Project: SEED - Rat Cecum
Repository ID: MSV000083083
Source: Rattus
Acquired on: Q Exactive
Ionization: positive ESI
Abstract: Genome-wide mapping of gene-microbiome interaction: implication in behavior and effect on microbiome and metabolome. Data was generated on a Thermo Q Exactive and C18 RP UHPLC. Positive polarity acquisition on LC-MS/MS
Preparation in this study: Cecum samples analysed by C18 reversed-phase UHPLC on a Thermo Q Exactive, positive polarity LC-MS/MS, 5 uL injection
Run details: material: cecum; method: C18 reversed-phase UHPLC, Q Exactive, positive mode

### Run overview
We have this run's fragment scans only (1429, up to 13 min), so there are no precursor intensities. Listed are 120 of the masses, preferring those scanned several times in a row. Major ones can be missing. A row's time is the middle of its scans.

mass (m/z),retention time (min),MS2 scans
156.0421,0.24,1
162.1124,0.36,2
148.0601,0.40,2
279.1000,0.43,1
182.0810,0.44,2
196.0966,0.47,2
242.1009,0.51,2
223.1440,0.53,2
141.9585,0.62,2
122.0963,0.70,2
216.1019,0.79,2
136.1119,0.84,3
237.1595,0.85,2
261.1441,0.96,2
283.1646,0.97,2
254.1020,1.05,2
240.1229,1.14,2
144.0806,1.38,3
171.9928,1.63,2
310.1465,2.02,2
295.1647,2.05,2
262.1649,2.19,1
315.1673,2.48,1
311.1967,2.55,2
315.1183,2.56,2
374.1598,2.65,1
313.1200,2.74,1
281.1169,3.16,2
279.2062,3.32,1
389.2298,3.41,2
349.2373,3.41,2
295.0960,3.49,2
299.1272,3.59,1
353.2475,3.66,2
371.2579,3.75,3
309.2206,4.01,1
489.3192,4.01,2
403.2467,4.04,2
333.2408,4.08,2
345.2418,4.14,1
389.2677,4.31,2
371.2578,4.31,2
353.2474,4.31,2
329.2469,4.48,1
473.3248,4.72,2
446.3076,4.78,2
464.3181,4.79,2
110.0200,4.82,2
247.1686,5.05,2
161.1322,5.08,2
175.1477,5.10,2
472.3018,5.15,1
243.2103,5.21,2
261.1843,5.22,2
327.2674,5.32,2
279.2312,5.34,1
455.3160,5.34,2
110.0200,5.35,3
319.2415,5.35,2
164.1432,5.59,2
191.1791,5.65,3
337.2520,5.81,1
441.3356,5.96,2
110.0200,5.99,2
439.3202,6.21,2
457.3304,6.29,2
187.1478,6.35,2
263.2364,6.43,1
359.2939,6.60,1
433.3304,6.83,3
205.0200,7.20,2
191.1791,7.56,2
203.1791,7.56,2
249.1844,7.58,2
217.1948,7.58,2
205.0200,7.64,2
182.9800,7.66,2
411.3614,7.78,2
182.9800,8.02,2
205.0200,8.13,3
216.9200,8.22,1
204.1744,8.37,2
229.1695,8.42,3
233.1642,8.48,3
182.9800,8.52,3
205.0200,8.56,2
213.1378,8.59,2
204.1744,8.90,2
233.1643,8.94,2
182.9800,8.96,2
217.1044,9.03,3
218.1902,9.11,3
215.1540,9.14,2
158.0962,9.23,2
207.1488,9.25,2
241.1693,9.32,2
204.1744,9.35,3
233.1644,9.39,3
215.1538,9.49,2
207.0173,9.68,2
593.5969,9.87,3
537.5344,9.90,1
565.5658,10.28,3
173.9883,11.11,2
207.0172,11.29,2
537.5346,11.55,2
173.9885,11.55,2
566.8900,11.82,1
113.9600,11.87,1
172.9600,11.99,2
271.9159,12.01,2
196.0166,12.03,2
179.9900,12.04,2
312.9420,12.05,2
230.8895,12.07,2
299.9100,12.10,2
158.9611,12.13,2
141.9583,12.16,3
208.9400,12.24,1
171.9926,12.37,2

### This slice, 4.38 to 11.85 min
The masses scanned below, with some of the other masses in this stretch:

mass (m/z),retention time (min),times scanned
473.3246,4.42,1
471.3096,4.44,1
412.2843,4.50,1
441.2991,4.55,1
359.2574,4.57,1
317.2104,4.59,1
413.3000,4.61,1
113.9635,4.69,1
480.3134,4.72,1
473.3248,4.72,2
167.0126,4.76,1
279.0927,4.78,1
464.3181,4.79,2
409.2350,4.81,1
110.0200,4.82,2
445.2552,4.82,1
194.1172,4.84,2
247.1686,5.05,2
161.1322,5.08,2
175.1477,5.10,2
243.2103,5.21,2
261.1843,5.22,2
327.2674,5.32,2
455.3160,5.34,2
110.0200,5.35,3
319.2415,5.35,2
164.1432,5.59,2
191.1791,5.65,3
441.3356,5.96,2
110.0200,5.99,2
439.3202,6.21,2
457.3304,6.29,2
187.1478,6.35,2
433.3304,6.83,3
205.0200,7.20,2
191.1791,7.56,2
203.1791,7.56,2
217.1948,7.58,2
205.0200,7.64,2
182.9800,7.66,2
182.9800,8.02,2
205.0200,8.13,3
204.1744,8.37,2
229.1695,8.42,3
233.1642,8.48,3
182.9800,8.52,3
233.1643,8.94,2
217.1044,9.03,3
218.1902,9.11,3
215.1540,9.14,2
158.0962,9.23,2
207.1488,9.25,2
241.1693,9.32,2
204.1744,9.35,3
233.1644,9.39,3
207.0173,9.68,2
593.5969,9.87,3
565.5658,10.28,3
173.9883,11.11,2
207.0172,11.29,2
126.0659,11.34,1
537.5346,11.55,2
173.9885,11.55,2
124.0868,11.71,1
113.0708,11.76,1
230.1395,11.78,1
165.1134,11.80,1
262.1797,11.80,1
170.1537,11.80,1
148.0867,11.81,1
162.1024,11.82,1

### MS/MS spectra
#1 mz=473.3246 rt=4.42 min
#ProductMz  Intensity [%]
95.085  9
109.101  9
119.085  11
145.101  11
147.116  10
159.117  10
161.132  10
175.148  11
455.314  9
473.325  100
The ion is C29H45O5+. (p = 0.95).
Assigned peaks: 95.085 C7H11+; 109.101 C8H13+; 119.085 C9H11+; 145.101 C11H13+; 147.116 C11H15+; 159.117 C12H15+; 161.132 C12H17+; 175.148 C13H19+; 455.314 C29H43O4+ (loss of H2O); 473.325 C29H45O5+ precursor

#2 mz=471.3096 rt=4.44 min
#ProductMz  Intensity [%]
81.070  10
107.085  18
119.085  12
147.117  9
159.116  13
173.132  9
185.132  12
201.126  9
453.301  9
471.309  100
The ion is C29H43O5+. (p = 0.99).
Assigned peaks: 81.070 C6H9+; 107.085 C8H11+; 119.085 C9H11+; 147.117 C11H15+; 159.116 C12H15+; 173.132 C13H17+; 185.132 C14H17+; 471.309 C29H43O5+ precursor

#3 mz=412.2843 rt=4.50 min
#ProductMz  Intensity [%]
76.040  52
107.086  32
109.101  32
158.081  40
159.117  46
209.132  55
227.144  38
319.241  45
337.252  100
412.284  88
Level 3: related to the [M+H-2H2O]+ ion of glycodeoxycholic acid, CC(CCC(=O)NCC(=O)O)C1CCC2C3CCC4CC(O)CCC4(C)C3CC(O)C12C, with -H2 (-2.0157 Da). That gives C26H38NO3+. The link is tentative.
Assigned peaks: 76.040 C2H6NO2+; 107.086 C8H11+; 109.101 C8H13+; 158.081 C7H12NO3+; 159.117 C12H15+; 209.132 C16H17+; 319.241 C24H31+ (loss of C2H7NO3); 337.252 C24H33O+ (loss of C2H5NO2); 412.284 C26H38NO3+ precursor

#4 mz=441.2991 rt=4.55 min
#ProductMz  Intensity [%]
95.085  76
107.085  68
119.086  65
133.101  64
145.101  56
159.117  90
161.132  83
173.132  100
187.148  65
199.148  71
The ion is C28H41O4+. (p = 1.00).
Assigned peaks: 95.085 C7H11+; 107.085 C8H11+; 119.086 C9H11+; 133.101 C10H13+; 145.101 C11H13+; 159.117 C12H15+; 161.132 C12H17+; 173.132 C13H17+; 187.148 C14H19+; 199.148 C15H19+

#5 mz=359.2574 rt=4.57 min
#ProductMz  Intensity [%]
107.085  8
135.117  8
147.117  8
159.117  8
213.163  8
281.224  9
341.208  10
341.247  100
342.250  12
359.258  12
The ion is C23H35O3+. (p = 0.99).
Assigned peaks: 107.085 C8H11+; 135.117 C10H15+; 147.117 C11H15+; 159.117 C12H15+; 213.163 C16H21+ (loss of C7H14O3); 341.247 C23H33O2+ (loss of H2O); 359.258 C23H35O3+ precursor

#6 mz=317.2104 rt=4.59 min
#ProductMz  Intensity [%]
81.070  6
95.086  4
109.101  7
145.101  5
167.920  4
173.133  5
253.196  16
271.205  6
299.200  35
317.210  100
The ion is C20H29O3+. (p = 0.99).
Structure candidates for C20H28O3 [M+H]+, most likely first: CC(C)c1ccc2c(c1)C(O)CC1C(C)(C(=O)O)CCCC21C, p=4%; C=C1CC23CC1CCC2C1(C)CCCCC2C(=O)OC(C21)C3O, p=4%; C=CC1(C)CC2CCC3C(C)(C(=O)O)CCCC3(C)C2=CC1=O, p=3%; CC1(C(=O)O)CCCC2(C)C3=CCC4CC3(C=C4CO)CCC12, p=3%; something else, p=86%
Assigned peaks: 81.070 C6H9+; 95.086 C7H11+; 109.101 C8H13+; 145.101 C11H13+ (loss of C9H16O3); 173.133 C13H17+ (loss of C7H12O3); 271.205 C19H27O+ (loss of CH2O2); 299.200 C20H27O2+ (loss of H2O); 317.210 C20H29O3+ precursor

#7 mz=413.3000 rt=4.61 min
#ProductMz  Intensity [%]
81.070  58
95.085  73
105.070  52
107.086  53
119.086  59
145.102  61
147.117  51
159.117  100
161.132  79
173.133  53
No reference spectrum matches. No formula scored well. By mass alone: 161.132 C12H17+, 159.117 C12H15+, 147.117 C11H15+, 119.086 C9H11+, 107.086 C8H11+, 105.070 C8H9+, 95.085 C7H11+, 81.070 C6H9+.

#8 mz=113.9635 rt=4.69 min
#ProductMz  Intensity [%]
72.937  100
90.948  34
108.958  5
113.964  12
Likely inorganic or metal-containing ion. (p = 0.80)

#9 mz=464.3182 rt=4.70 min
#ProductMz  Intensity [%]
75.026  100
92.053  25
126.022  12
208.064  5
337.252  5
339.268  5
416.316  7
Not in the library, but it fragments like a known compound (CSCCNC1CCC2(C)C(C1)CC(O)C1C2CC(O)C2(C)C(C(C)CCC(=O)O)CCC12) offset by -18.0106 = -H2O. That gives C27H46NO3S+. The scaffold is a hypothesis.
Assigned peaks: 75.026 C3H7S+; 92.053 C3H10NS+; 337.252 C24H33O+

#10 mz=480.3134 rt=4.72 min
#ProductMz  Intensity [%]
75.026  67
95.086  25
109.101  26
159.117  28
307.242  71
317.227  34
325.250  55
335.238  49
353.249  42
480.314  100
C27H46NO4S+; most likely C27H45NO4S as [M+H]+. No structure assigned. (p = 0.94). Likely class: Steroids and steroid derivatives.
Structure candidates for C27H45NO4S [M+H]+, most likely first: CSCCNC(=O)C=CC(C)C1CCC2C3C(O)C(O)C4CC(O)CCC4(C)C3CCC12C (in silico), p=11%; CSCCNC(=O)CC=C(C)C1CCC2C3C(O)CC4CC(O)CCC4(C)C3CC(O)C12C (in silico), p=4%; something else, p=85%
Assigned peaks: 75.026 C3H7S+; 95.086 C7H11+; 109.101 C8H13+; 159.117 C12H15+; 317.227 C24H29+; 335.238 C24H31O+; 353.249 C21H37O2S+ (loss of C6H9NO2); 480.314 C27H46NO4S+ precursor

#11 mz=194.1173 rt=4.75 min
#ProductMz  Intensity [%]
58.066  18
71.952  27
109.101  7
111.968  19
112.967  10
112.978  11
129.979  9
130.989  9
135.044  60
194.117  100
C11H16NO2+; most likely C11H16NO2 as [M]+. No structure assigned. (p = 0.79).
Structure candidates for C11H16NO2 [M]+, most likely first: (4-carboxyphenyl)methyl-trimethylazanium, C[N+](C)(C)Cc1ccc(C(=O)O)cc1, p=48%; (3-carboxyphenyl)methyl-trimethylazanium, C[N+](C)(C)Cc1cccc(C(=O)O)c1, p=3%; something else, p=49%
Assigned peaks: 58.066 C3H8N+ (loss of C8H8O2); 109.101 C8H13+ (loss of C3H3NO2); 135.044 C8H7O2+ (loss of C3H9N); 194.117 C11H16NO2+ precursor

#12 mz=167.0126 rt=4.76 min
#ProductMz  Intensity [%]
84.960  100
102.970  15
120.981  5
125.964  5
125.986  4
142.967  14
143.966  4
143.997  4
Likely inorganic or metal-containing ion. (p = 0.80)

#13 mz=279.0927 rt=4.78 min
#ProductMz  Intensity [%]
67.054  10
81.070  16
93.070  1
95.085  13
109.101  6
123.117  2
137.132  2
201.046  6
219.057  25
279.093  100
The ion is C18H16OP+.

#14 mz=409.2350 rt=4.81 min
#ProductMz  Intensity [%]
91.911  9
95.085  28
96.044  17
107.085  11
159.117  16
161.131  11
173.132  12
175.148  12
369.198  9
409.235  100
Ion formula probably C24H34NaO4+. This scan alone may not settle the call. (p = 0.69).
Structure candidates for C24H34O4 [M+Na]+, most likely first: Bufalin, CC12CCC(O)CC1CCC1C2CCC2(C)C(c3ccc(=O)oc3)CCC12O, p=21%; something else, p=79%
Assigned peaks: 95.085 C7H11+; 107.085 C8H11+; 159.117 C12H15+; 173.132 C13H17+; 175.148 C13H19+; 409.235 C24H34NaO4+ precursor

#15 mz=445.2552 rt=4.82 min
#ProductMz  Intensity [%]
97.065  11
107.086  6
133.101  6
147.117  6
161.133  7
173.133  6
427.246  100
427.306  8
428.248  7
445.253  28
C24H38NaO6+; most likely C24H38O6 as [M+Na]+. No structure assigned. (p = 0.88).
Assigned peaks: 97.065 C6H9O+; 107.086 C8H11+; 133.101 C10H13+; 147.117 C11H15+; 161.133 C12H17+; 173.133 C13H17+; 427.246 C24H36NaO5+ (loss of H2O); 445.253 C24H38NaO6+ precursor

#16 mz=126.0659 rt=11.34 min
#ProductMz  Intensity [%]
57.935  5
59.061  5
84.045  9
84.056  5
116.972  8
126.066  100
C5H8N3O+; most likely C5H7N3O as [M+H]+. No structure assigned. (p = 0.92).
Structure candidates for C5H7N3O [M+H]+, most likely first: 2-amino-4-hydroxy-6-methylpyrimidine, Cc1cc(O)nc(N)n1, p=16%; something else, p=84%
Assigned peaks: 59.061 C2H7N2+ (loss of C3HNO); 84.045 C4H6NO+ (loss of CH2N2); 84.056 C3H6N3+ (loss of C2H2O); 126.066 C5H8N3O+ precursor

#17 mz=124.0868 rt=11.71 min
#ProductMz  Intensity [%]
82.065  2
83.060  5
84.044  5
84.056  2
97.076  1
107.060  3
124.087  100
The ion is C6H10N3+. (p = 1.00). Likely class: Diazines.
Assigned peaks: 82.065 C5H8N+ (loss of CH2N2); 83.060 C4H7N2+ (loss of C2H3N); 84.056 C3H6N3+ (loss of C3H4); 97.076 C5H9N2+ (loss of HCN); 107.060 C6H7N2+ (loss of NH3); 124.087 C6H10N3+ precursor

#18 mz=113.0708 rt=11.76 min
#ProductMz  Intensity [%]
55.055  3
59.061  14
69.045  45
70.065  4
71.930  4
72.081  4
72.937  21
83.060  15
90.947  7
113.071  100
C5H9N2O+; most likely C5H8N2O as [M+H]+. No structure assigned. (p = 0.90).
Structure candidates for C5H8N2O [M+H]+, most likely first: OCCn1ccnc1, p=18%; something else, p=82%
Assigned peaks: 55.055 C4H7+ (loss of CH2N2O); 59.061 C2H7N2+ (loss of C3H2O); 69.045 C3H5N2+ (loss of C2H4O); 70.065 C4H8N+ (loss of HNCO); 83.060 C4H7N2+ (loss of CH2O); 113.071 C5H9N2O+ precursor

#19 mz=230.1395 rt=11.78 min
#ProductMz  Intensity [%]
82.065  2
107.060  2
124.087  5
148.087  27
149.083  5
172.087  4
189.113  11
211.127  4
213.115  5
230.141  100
The ion is C12H16N5+. (p = 1.00). Likely class: Diazines.
Assigned peaks: 82.065 C5H8N+ (loss of C7H8N4); 107.060 C6H7N2+ (loss of C6H9N3); 124.087 C6H10N3+ (loss of C6H6N2); 148.087 C8H10N3+ (loss of C4H6N2); 149.083 C7H9N4+ (loss of C5H7N); 172.087 C10H10N3+ (loss of C2H6N2); 189.113 C10H13N4+ (loss of C2H3N); 230.141 C12H16N5+ precursor

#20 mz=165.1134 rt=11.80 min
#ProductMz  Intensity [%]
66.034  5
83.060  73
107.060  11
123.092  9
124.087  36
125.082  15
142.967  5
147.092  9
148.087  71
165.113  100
The ion is C8H13N4+. (p = 1.00).
Assigned peaks: 66.034 C4H4N+ (loss of C4H9N3); 83.060 C4H7N2+ (loss of C4H6N2); 107.060 C6H7N2+ (loss of C2H6N2); 123.092 C7H11N2+ (loss of CH2N2); 124.087 C6H10N3+ (loss of C2H3N); 125.082 C5H9N4+ (loss of C3H4); 148.087 C8H10N3+ (loss of NH3); 165.113 C8H13N4+ precursor

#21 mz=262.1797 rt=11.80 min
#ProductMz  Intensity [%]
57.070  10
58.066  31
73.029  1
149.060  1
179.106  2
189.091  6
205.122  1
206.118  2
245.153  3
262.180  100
The ion is C16H24NO2+. (p = 1.00).
Assigned peaks: 57.070 C4H9+; 58.066 C3H8N+; 179.106 C11H15O2+ (loss of C5H9N); 189.091 C12H13O2+ (loss of C4H11N); 206.118 C12H16NO2+ (loss of C4H8); 245.153 C16H21O2+ (loss of NH3); 262.180 C16H24NO2+ precursor

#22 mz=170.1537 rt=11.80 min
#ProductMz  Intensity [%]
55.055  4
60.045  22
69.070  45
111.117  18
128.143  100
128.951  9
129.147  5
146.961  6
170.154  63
The ion is C10H20NO+. (p = 1.00).
Assigned peaks: 60.045 C2H6NO+ (loss of C8H14); 69.070 C5H9+ (loss of C5H11NO); 111.117 C8H15+ (loss of C2H5NO); 128.143 C8H18N+ (loss of C2H2O); 170.154 C10H20NO+ precursor

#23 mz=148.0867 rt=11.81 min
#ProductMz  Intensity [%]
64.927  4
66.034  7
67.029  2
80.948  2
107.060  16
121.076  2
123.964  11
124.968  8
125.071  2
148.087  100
The ion is C8H10N3+. Possibly formed in the source. (p = 1.00).
Assigned peaks: 66.034 C4H4N+ (loss of C4H6N2); 67.029 C3H3N2+ (loss of C5H7N); 107.060 C6H7N2+ (loss of C2H3N); 121.076 C7H9N2+ (loss of HCN); 148.087 C8H10N3+ precursor

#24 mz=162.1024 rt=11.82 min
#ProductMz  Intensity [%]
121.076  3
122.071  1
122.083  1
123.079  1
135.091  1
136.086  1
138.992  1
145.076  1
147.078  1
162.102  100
The ion is C9H12N3+. (p = 1.00).
Assigned peaks: 121.076 C7H9N2+ (loss of C2H3N); 122.071 C6H8N3+ (loss of C3H4); 122.083 C7H10N2+•; 123.079 C6H9N3+•; 135.091 C8H11N2+ (loss of HCN); 136.086 C7H10N3+ (loss of C2H2); 145.076 C9H9N2+ (loss of NH3); 147.078 C8H9N3+•; 162.102 C9H12N3+ precursor

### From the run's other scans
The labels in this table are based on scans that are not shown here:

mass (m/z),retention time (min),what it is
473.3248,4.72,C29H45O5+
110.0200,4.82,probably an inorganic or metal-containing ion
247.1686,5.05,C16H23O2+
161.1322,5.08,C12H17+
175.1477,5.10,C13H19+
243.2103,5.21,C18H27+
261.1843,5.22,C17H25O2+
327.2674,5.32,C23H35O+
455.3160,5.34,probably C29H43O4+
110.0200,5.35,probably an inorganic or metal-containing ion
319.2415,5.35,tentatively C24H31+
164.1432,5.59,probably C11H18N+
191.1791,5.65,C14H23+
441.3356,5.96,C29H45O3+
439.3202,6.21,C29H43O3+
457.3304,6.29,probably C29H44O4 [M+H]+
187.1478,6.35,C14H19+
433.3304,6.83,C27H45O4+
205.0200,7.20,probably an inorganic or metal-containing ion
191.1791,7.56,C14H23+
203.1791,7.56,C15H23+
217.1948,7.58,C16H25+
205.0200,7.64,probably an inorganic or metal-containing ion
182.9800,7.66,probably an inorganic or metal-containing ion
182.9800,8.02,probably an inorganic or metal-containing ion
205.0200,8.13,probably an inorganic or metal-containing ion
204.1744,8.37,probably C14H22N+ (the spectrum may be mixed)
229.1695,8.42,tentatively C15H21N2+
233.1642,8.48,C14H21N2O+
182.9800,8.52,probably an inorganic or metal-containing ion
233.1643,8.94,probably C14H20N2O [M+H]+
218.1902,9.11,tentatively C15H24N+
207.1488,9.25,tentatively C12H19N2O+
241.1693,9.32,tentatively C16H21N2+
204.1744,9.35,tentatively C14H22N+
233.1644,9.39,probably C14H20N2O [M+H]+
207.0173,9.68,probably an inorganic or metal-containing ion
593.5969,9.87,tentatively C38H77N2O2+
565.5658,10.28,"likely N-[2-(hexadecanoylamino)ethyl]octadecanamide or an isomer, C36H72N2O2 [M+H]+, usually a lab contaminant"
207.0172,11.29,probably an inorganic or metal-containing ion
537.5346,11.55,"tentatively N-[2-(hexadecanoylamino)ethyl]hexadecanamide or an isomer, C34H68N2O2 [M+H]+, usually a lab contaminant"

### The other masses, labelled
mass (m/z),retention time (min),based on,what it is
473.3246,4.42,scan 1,C29H45O5+
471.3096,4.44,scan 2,C29H43O5+
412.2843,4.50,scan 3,C26H38NO3+
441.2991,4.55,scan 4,C28H41O4+
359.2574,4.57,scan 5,C23H35O3+
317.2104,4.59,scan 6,C20H29O3+
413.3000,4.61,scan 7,unlabelled
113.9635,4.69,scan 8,probably an inorganic or metal-containing ion
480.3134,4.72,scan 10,probably C27H45NO4S [M+H]+
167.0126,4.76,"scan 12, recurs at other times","probably an inorganic or metal-containing ion (perhaps background, or a peak's tail)"
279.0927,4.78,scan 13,probably C18H16OP+
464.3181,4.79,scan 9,C27H46NO3S+
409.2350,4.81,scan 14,tentatively C24H34NaO4+
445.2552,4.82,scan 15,probably C24H38O6 [M+Na]+
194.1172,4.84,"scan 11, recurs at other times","probably C11H16NO2 [M]+ (perhaps background, or a peak's tail)"
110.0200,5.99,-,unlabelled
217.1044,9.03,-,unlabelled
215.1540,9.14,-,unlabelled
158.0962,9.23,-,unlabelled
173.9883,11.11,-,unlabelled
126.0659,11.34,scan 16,probably C5H7N3O [M+H]+
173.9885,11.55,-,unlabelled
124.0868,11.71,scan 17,C6H10N3+
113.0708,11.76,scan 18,probably C5H8N2O [M+H]+
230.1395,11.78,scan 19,C12H16N5+
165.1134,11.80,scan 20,C8H13N4+
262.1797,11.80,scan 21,C16H24NO2+
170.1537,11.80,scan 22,C10H20NO+
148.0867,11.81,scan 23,C8H10N3+
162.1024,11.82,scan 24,C9H12N3+